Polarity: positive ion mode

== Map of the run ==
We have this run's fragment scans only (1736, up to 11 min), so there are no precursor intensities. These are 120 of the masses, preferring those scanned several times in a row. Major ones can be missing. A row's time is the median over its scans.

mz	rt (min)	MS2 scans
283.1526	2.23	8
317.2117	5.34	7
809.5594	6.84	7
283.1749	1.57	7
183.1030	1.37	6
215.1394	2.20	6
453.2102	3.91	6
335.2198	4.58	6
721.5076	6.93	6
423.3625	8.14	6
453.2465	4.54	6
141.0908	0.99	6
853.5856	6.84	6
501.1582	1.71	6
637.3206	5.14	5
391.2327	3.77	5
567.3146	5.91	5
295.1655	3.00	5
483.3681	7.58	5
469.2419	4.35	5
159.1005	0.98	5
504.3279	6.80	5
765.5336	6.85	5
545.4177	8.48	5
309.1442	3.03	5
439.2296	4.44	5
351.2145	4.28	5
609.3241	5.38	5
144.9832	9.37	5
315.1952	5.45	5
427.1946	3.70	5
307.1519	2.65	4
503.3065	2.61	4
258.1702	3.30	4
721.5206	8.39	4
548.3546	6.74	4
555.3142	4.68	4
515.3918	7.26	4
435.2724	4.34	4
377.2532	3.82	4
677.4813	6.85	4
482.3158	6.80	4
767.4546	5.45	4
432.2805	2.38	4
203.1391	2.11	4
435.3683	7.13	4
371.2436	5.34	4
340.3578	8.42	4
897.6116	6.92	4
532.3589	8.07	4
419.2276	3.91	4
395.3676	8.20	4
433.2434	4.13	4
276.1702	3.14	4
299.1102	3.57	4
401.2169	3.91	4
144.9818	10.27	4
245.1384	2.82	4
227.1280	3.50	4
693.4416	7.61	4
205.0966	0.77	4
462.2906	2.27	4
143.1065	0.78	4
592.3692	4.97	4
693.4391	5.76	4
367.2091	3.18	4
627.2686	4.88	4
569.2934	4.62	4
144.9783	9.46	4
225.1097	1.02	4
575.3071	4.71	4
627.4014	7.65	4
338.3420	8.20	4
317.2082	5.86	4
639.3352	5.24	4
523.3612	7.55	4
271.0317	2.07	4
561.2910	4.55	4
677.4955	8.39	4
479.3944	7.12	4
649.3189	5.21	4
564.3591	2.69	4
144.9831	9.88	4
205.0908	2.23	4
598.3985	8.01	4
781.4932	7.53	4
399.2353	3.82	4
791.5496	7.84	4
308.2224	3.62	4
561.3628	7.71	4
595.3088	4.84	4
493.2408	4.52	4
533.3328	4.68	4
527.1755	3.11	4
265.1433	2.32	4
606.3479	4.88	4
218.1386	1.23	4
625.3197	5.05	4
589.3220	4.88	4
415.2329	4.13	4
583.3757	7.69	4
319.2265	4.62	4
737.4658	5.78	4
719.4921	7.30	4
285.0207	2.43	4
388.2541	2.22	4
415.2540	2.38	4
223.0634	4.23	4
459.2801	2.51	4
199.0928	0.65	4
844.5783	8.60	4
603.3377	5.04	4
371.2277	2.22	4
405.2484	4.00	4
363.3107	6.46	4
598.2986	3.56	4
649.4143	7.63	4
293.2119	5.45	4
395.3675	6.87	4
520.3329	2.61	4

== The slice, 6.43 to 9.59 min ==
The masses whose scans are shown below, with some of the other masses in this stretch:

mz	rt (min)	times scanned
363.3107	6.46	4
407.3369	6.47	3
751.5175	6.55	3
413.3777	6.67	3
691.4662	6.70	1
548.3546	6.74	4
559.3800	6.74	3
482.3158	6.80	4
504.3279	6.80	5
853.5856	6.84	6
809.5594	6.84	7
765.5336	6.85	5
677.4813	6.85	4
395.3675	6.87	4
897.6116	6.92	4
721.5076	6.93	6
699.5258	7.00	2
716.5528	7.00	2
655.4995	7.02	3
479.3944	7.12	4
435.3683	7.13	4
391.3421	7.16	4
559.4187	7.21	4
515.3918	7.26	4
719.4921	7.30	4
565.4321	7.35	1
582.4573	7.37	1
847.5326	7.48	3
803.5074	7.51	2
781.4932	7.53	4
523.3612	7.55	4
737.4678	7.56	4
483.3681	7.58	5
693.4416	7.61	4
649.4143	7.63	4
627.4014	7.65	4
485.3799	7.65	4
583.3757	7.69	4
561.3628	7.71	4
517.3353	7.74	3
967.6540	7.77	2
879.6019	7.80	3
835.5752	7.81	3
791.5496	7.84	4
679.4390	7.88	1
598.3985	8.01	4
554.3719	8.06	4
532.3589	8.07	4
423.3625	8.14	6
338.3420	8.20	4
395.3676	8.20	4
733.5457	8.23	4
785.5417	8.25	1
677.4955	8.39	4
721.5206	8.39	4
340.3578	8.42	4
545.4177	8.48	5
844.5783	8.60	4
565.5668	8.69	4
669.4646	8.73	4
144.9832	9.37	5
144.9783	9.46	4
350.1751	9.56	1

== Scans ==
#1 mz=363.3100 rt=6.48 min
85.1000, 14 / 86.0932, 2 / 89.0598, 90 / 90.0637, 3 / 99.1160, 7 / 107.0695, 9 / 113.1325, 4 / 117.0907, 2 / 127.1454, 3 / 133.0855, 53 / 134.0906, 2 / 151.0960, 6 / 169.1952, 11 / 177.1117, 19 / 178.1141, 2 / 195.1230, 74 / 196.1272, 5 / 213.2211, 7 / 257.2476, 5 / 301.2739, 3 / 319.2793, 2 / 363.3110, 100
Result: The ion is C20H43O5+. (p = 1.00). Class: Organooxygen compounds.
Assigned peaks:
  85.1000 = C6H13+
  99.1160 = C7H15+
  107.0695 = C4H11O3+
  113.1325 = C8H17+
  151.0960 = C6H15O4+
  169.1952 = C12H25+
  195.1230 = C8H19O5+
  213.2211 = C14H29O+
  257.2476 = C16H33O2+
  363.3110 = C20H43O5+ (precursor)

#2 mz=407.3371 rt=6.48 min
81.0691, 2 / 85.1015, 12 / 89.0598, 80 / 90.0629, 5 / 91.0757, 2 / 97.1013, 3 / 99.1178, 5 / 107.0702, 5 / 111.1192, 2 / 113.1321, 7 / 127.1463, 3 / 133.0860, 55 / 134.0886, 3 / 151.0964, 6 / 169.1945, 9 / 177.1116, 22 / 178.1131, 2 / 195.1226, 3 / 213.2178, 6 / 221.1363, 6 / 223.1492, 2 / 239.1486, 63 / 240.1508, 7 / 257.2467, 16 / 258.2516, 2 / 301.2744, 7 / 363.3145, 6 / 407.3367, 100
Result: Formula C22H46O6, ion [M+H]+. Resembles Laureth-5 (CCCCCCCCCCCCOCCOCCOCCOCCOCCO) but not peak for peak; possibly an isomer. The spectrum does not place double bonds or branches. Belongs to Organooxygen compounds.
Assigned peaks:
  85.1015 = C6H13+
  97.1013 = C7H13+
  113.1321 = C8H17+
  151.0964 = C6H15O4+
  169.1945 = C12H25+
  195.1226 = C8H19O5+
  239.1486 = C10H23O6+
  407.3367 = C22H47O6+ (precursor)

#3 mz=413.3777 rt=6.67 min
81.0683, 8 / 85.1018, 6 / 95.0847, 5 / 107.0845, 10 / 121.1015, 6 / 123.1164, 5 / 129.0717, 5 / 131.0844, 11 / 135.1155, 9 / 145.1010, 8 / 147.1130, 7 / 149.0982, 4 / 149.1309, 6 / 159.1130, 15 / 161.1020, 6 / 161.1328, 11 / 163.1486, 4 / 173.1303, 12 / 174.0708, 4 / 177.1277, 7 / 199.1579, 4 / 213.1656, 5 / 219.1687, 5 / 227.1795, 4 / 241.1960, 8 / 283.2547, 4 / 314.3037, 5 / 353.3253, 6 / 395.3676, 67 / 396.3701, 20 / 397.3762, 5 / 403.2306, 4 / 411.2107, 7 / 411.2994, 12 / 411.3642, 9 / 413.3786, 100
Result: The ion is C29H49O+. (p = 0.96). Class: Steroids and steroid derivatives.
Ranked candidates for C29H48O [M+H]+:
  CC(C)C(C)C=CCC(C)C1CCC2C3CC=C4CC(O)CCC4(C)C3CCC12C (0.07)
  CCC(C)(C=CC(C)C1CCC2C3CC=C4CC(O)CCC4(C)C3CCC12C)CC (0.05)
  C=C(C(C)C)C(C)CC(C)C1CCC2C3CC=C4CC(O)CCC4(C)C3CCC12C (0.03)
  something else (0.85)
Assigned peaks:
  85.1018 = C6H13+
  95.0847 = C7H11+
  107.0845 = C8H11+
  121.1015 = C9H13+
  123.1164 = C9H15+
  131.0844 = C10H11+
  145.1010 = C11H13+
  161.1328 = C12H17+
  163.1486 = C12H19+
  177.1277 = C12H17O+
  227.1795 = C17H23+
  395.3676 = C29H47+ loss of H2O
  413.3786 = C29H49O+ (precursor)

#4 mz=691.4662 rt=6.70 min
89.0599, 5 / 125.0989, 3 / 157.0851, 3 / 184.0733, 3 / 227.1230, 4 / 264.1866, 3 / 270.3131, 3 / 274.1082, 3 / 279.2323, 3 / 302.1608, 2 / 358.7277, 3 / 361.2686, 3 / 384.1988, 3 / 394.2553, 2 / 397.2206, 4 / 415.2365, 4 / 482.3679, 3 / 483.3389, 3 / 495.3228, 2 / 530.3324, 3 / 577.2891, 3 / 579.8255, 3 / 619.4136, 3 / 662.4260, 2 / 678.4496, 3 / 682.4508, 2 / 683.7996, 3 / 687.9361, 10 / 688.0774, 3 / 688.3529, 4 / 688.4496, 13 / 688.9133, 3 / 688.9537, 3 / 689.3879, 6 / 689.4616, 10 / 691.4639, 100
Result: Small ions: 89.0599 C4H9O2+. Often a marker: 89.0599 (polyethylene glycol unit); isomers are possible. No confident formula. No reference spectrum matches.

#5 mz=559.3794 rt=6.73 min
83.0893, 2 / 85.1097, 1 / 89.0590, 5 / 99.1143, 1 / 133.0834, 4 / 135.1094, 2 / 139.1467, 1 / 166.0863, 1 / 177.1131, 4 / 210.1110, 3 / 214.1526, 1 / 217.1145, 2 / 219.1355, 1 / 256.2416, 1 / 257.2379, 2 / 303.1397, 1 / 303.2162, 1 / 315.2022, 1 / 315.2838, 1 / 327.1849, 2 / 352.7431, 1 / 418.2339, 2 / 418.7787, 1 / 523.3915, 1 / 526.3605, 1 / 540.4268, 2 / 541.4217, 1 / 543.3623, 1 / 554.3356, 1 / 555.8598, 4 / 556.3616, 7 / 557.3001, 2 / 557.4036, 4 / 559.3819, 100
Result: Ion formula probably C28H56NaO9+. This scan alone may not settle the call.

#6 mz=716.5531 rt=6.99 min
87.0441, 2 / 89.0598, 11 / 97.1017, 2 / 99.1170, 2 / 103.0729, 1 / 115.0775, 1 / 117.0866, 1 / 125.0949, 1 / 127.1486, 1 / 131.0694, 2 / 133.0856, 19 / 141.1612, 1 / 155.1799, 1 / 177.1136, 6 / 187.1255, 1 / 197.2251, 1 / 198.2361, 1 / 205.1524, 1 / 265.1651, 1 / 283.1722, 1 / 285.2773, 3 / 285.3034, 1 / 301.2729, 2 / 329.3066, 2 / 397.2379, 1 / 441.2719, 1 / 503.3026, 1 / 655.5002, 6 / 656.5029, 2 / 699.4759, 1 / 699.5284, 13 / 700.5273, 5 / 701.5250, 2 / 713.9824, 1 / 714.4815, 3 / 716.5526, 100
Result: The ion is C36H78NO12+. (p = 0.95). Class: Organooxygen compounds.
Assigned peaks:
  87.0441 = C4H7O2+
  89.0598 = C4H9O2+
  97.1017 = C7H13+
  99.1170 = C7H15+
  125.0949 = C8H13O+
  127.1486 = C9H19+
  131.0694 = C6H11O3+
  133.0856 = C6H13O3+
  155.1799 = C11H23+
  177.1136 = C11H15NO+•
  197.2251 = C14H29+
  265.1651 = C12H25O6+
  285.2773 = C18H37O2+
  301.2729 = C18H37O3+
  329.3066 = C23H39N+•
  655.5002 = C34H71O11+ loss of C2H7NO
  716.5526 = C36H78NO12+ (precursor)

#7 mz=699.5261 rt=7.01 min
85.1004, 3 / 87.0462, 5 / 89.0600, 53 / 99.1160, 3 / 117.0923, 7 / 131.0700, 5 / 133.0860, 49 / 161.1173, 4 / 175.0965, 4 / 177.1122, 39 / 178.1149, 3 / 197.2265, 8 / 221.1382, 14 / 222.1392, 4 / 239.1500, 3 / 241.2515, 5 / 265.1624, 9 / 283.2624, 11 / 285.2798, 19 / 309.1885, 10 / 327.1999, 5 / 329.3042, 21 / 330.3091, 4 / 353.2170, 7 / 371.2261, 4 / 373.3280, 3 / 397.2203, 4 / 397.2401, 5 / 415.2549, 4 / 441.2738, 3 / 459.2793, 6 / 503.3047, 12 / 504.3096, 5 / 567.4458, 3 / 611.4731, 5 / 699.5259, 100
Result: C36H75O12+; most likely C36H74O12 as [M+H]+. No structure assigned. (p = 0.95). Class: Organooxygen compounds.
Ranked candidates for C36H74O12 [M+H]+:
  CCCCCCCCCCCCCCOCCOCCOCCOCCOCCOCCOCCOCCOCCOCCOCCO (0.47)
  something else (0.53)
Assigned peaks:
  85.1004 = C6H13+
  89.0600 = C4H9O2+
  99.1160 = C7H15+
  131.0700 = C6H11O3+
  133.0860 = C6H13O3+
  161.1173 = C8H17O3+
  175.0965 = C8H15O4+
  177.1122 = C8H17O4+
  197.2265 = C14H29+
  221.1382 = C10H21O5+
  241.2515 = C16H33O+
  283.2624 = C18H35O2+
  327.1999 = C14H31O8+
  329.3042 = C20H41O3+
  353.2170 = C16H33O8+
  371.2261 = C16H35O9+
  415.2549 = C18H39O10+
  459.2793 = C20H43O11+
  503.3047 = C22H47O12+
  567.4458 = C30H63O9+
  611.4731 = C32H67O10+ loss of C4H8O2
  699.5259 = C36H75O12+ (precursor)

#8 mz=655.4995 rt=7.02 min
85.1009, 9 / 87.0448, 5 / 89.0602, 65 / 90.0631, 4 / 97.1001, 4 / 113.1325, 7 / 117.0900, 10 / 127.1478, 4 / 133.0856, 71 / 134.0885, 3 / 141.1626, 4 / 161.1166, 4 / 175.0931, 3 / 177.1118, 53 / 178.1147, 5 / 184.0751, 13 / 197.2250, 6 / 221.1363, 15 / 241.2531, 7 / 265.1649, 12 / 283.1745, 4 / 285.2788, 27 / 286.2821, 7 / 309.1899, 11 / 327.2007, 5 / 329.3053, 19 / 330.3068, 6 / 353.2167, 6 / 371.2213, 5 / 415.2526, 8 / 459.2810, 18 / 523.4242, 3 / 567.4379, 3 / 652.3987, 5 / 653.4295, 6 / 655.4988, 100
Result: C34H71O11+; most likely C34H70O11 as [M+H]+. No structure assigned. (p = 0.96). Class: Organooxygen compounds.
Ranked candidates for C34H70O11 [M+H]+:
  CCCCCCCCCCCCCCOCCOCCOCCOCCOCCOCCOCCOCCOCCOCCO (0.47)
  something else (0.53)
Assigned peaks:
  85.1009 = C6H13+
  87.0448 = C4H7O2+
  89.0602 = C4H9O2+
  97.1001 = C7H13+
  113.1325 = C8H17+
  117.0900 = C6H13O2+
  127.1478 = C9H19+
  133.0856 = C6H13O3+
  141.1626 = C10H21+
  161.1166 = C8H17O3+
  177.1118 = C8H17O4+
  241.2531 = C16H33O+
  265.1649 = C12H25O6+
  283.1745 = C12H27O7+
  285.2788 = C18H37O2+
  309.1899 = C14H29O7+
  327.2007 = C14H31O8+
  329.3053 = C20H41O3+
  353.2167 = C16H33O8+
  415.2526 = C18H39O10+
  459.2810 = C20H43O11+
  655.4988 = C34H71O11+ (precursor)

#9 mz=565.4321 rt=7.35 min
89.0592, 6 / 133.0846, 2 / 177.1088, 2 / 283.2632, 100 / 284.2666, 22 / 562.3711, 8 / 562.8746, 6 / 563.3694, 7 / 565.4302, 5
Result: [M+H]+ of C30H60O9; a weak lead is CCCCCCCCCCCCCCCC(=O)OCCOCCOCCOCCOCCOCCOCCO or something close to it. (p = 0.55).
Assigned peaks:
  89.0592 = C4H9O2+
  283.2632 = C18H35O2+
  565.4302 = C30H61O9+ (precursor)

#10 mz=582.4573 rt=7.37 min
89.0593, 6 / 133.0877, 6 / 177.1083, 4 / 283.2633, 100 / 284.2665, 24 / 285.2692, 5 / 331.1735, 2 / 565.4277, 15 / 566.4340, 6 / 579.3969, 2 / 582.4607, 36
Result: Comes out with scan 9, and together they fit one molecule, C30H60O9, as [M+H]+ there and [M+NH4]+ here. [M+NH4]+ of C30H60O9; probably CCCCCCCCCCCCCCCC(=O)OCCOCCOCCOCCOCCOCCOCCO or a near isomer. (p = 0.74). Class: Fatty Acyls.
Assigned peaks:
  89.0593 = C4H9O2+
  283.2633 = C18H35O2+
  565.4277 = C30H61O9+ loss of NH3
  582.4607 = C30H64NO9+ (precursor)

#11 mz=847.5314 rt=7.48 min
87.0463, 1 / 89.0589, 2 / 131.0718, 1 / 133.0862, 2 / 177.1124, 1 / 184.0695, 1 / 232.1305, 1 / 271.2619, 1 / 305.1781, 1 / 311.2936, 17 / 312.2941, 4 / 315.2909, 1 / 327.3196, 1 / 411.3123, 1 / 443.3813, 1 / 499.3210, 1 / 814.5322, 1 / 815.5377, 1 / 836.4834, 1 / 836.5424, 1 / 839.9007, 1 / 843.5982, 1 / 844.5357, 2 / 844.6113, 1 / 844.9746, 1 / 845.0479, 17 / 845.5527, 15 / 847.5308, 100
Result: Small ions: 133.0862 C6H13O3+, 89.0589 C4H9O2+. No confident formula. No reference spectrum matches.

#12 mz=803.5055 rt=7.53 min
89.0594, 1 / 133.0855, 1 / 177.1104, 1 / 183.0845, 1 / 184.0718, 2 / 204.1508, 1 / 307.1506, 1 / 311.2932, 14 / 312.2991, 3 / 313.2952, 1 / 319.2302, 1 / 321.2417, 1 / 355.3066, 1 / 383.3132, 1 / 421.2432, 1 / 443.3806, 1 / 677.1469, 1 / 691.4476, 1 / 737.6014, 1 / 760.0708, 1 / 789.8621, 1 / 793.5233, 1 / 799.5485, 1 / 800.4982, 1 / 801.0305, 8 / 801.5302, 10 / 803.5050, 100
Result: Small ions: 133.0855 C6H13O3+, 89.0594 C4H9O2+. No confident formula. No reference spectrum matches.

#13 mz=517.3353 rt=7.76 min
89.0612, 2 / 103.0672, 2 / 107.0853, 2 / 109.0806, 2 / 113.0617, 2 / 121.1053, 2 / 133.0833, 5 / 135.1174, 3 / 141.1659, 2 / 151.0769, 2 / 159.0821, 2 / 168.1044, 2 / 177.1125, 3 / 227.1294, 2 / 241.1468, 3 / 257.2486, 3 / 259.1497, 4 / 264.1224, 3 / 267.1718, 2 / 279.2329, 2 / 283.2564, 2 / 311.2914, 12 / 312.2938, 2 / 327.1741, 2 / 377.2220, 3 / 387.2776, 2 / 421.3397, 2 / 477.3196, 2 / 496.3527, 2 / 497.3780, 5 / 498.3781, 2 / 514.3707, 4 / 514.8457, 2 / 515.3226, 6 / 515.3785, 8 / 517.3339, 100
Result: Ion formula probably C27H49O9+. This scan alone may not settle the call.

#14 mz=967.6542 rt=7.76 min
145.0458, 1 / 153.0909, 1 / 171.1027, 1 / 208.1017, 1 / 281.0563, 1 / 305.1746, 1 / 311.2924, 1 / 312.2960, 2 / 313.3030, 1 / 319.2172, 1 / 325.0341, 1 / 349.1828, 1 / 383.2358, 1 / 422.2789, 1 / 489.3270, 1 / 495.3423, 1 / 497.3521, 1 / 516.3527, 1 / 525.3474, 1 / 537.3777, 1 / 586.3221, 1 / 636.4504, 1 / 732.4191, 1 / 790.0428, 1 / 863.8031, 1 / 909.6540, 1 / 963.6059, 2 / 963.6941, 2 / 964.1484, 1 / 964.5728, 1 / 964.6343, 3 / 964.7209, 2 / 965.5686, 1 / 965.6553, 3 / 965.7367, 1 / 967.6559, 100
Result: Ion formula probably C48H96NaO17+. Another ion of the same compound would help confirm this.

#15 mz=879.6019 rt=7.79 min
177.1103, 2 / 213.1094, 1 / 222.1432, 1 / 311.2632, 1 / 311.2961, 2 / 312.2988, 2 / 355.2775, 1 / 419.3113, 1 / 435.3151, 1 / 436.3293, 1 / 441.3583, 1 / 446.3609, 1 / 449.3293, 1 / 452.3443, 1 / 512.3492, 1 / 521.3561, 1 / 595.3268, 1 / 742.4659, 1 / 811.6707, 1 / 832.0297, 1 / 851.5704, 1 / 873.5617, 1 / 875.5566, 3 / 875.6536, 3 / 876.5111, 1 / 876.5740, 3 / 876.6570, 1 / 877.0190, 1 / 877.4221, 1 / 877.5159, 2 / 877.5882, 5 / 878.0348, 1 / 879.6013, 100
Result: Ion formula probably C44H88NaO15+. Another ion of the same compound would help confirm this.

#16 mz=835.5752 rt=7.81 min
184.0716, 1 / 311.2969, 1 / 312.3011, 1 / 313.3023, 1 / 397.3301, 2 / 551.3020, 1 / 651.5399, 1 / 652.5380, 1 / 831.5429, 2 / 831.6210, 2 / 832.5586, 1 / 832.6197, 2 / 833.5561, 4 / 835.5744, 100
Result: Ion formula probably C42H84NaO14+. Another ion of the same compound would help confirm this.

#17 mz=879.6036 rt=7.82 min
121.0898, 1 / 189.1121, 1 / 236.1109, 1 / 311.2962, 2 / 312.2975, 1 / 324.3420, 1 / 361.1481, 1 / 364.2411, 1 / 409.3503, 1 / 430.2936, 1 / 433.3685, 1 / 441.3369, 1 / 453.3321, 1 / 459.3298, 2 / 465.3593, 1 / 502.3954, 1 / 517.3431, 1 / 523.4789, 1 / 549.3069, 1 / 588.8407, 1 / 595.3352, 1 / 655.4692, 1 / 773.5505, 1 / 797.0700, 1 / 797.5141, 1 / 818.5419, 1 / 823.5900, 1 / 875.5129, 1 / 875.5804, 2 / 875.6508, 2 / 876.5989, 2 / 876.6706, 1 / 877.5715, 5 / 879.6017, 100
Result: Ion formula probably C44H88NaO15+. Another ion of the same compound would help confirm this.

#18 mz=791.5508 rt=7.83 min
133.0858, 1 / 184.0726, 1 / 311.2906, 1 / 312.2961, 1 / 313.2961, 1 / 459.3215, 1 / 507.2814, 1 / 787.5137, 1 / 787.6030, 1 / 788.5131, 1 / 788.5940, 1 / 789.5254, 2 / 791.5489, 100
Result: Ion formula probably C41H80N2O10P+. This scan alone may not settle the call.

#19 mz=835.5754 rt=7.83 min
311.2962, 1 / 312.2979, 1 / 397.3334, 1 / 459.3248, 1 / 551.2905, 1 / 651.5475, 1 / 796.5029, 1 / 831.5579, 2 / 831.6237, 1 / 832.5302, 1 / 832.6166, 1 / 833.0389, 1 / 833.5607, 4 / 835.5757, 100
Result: Ion formula probably C42H84NaO14+. Another ion of the same compound would help confirm this.

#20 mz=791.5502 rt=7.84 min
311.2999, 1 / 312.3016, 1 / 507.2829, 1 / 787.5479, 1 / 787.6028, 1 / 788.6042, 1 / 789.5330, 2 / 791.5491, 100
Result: Ion formula probably C41H80N2O10P+. This scan alone may not settle the call.

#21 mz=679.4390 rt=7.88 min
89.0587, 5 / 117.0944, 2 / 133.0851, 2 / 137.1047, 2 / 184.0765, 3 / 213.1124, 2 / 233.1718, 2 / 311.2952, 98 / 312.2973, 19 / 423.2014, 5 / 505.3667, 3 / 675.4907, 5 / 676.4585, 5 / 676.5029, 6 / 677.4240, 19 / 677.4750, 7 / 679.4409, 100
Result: Ion formula probably C36H64NaO10+.
Assigned peaks:
  311.2952 = C20H39O2+
  679.4409 = C36H64NaO10+ (precursor)

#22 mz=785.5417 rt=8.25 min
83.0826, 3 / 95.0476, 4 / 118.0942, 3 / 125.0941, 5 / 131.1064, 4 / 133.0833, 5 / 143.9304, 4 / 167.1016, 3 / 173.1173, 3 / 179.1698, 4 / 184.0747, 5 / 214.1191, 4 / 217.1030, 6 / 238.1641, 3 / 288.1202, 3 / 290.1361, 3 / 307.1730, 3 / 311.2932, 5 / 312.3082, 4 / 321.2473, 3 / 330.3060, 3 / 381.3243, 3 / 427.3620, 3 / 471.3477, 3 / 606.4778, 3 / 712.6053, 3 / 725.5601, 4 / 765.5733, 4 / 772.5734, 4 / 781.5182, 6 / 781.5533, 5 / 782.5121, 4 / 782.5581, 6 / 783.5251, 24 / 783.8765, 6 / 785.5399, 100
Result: Small ions: 173.1173 C9H17O3+, 131.1064 C7H15O2+. No confident formula. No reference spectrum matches.

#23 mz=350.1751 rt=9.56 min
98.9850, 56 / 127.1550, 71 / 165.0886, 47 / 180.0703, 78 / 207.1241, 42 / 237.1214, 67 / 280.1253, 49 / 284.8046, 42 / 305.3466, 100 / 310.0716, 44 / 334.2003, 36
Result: Ion formula probably C22H24NO3+.

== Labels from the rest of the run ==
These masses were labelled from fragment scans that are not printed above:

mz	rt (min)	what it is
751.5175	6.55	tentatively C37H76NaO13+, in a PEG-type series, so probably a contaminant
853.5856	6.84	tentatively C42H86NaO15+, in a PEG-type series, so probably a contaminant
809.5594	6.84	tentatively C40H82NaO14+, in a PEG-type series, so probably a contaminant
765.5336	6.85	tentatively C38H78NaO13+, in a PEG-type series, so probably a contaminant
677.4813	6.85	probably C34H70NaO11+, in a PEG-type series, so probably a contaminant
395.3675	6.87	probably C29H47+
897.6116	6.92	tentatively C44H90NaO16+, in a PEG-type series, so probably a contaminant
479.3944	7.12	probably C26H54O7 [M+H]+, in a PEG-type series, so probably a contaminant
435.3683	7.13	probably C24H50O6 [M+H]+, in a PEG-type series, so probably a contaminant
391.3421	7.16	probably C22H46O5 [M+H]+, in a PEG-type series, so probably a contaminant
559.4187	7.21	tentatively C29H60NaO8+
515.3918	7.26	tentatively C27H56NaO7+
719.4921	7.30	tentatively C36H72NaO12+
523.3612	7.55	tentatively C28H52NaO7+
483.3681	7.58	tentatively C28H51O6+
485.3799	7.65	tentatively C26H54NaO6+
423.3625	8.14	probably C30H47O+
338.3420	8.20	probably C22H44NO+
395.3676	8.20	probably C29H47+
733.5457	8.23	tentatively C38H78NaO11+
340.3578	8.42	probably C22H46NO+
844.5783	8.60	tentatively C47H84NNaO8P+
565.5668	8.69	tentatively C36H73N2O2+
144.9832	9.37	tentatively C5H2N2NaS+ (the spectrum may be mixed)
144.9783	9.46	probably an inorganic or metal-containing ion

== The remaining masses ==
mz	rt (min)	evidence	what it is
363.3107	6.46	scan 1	C20H43O5+, in a PEG-type series, so probably a contaminant
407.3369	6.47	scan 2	tentatively Laureth-5 or an isomer, C22H46O6 [M+H]+, usually a lab contaminant
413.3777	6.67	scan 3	C29H49O+
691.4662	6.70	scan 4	unassigned
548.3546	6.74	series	likely a PEG-type polymer or detergent, one of a series with steps of C2H4O
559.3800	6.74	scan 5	tentatively C28H56NaO9+, in a PEG-type series, so probably a contaminant
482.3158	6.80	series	likely a PEG-type polymer or detergent, one of a series with steps of C2H4O
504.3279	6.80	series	likely a PEG-type polymer or detergent, one of a series with steps of C2H4O
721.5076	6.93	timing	probably [M+Na]+ of the molecule that gives 699.5258 (C36H74O12), in a PEG-type series, so probably a contaminant
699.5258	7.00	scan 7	probably C36H74O12 [M+H]+, in a PEG-type series, so probably a contaminant
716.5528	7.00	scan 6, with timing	probably [M+NH4]+ of the molecule that gives 699.5258 (C36H74O12), in a PEG-type series, so probably a contaminant
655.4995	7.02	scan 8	probably C34H70O11 [M+H]+, in a PEG-type series, so probably a contaminant
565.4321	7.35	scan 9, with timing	probably [M+H]+ of the molecule that gives 582.4573 (likely CCCCCCCCCCCCCCCC(=O)OCCOCCOCCOCCOCCOCCOCCO or an isomer), usually a lab contaminant
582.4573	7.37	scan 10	likely CCCCCCCCCCCCCCCC(=O)OCCOCCOCCOCCOCCOCCOCCO or an isomer, C30H60O9 [M+NH4]+, usually a lab contaminant
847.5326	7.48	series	likely a PEG-type polymer or detergent, one of a series with steps of C2H4O
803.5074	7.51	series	likely a PEG-type polymer or detergent, one of a series with steps of C2H4O
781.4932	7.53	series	likely a PEG-type polymer or detergent, one of a series with steps of C2H4O
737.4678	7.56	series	likely a PEG-type polymer or detergent, one of a series with steps of C2H4O
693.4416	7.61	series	likely a PEG-type polymer or detergent, one of a series with steps of C2H4O
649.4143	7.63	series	likely a PEG-type polymer or detergent, one of a series with steps of C2H4O
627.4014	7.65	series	likely a PEG-type polymer or detergent, one of a series with steps of C2H4O
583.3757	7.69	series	likely a PEG-type polymer or detergent, one of a series with steps of C2H4O
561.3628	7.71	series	likely a PEG-type polymer or detergent, one of a series with steps of C2H4O
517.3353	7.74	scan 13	tentatively C27H49O9+, in a PEG-type series, so probably a contaminant
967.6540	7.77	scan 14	tentatively C48H96NaO17+
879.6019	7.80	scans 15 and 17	tentatively C44H88NaO15+
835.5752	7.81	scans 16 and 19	tentatively C42H84NaO14+
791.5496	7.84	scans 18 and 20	tentatively C41H80N2O10P+
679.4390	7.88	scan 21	tentatively C36H64NaO10+
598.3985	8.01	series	likely a PEG-type polymer or detergent, one of a series with steps of C2H4O
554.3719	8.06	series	likely a PEG-type polymer or detergent, one of a series with steps of C2H4O
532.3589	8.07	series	likely a PEG-type polymer or detergent, one of a series with steps of C2H4O
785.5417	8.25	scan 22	unassigned
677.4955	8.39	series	likely a PEG-type polymer or detergent, one of a series with steps of C2H4O
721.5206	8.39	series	likely a PEG-type polymer or detergent, one of a series with steps of C2H4O
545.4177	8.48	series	likely a PEG-type polymer or detergent, one of a series with steps of C2H4O
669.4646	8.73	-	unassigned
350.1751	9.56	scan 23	tentatively C22H24NO3+

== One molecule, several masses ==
- At 7.00 min, 3 masses probably come from one molecule, C36H74O12, in a PEG-type series, so probably a contaminant: 699.5258 [M+H]+, 721.5076 [M+Na]+ and 716.5528 [M+NH4]+.
- At 7.37 min, 2 masses probably come from one molecule, likely CCCCCCCCCCCCCCCC(=O)OCCOCCOCCOCCOCCOCCOCCO or an isomer (C30H60O9), usually a lab contaminant: 582.4573 [M+NH4]+ and 565.4321 [M+H]+.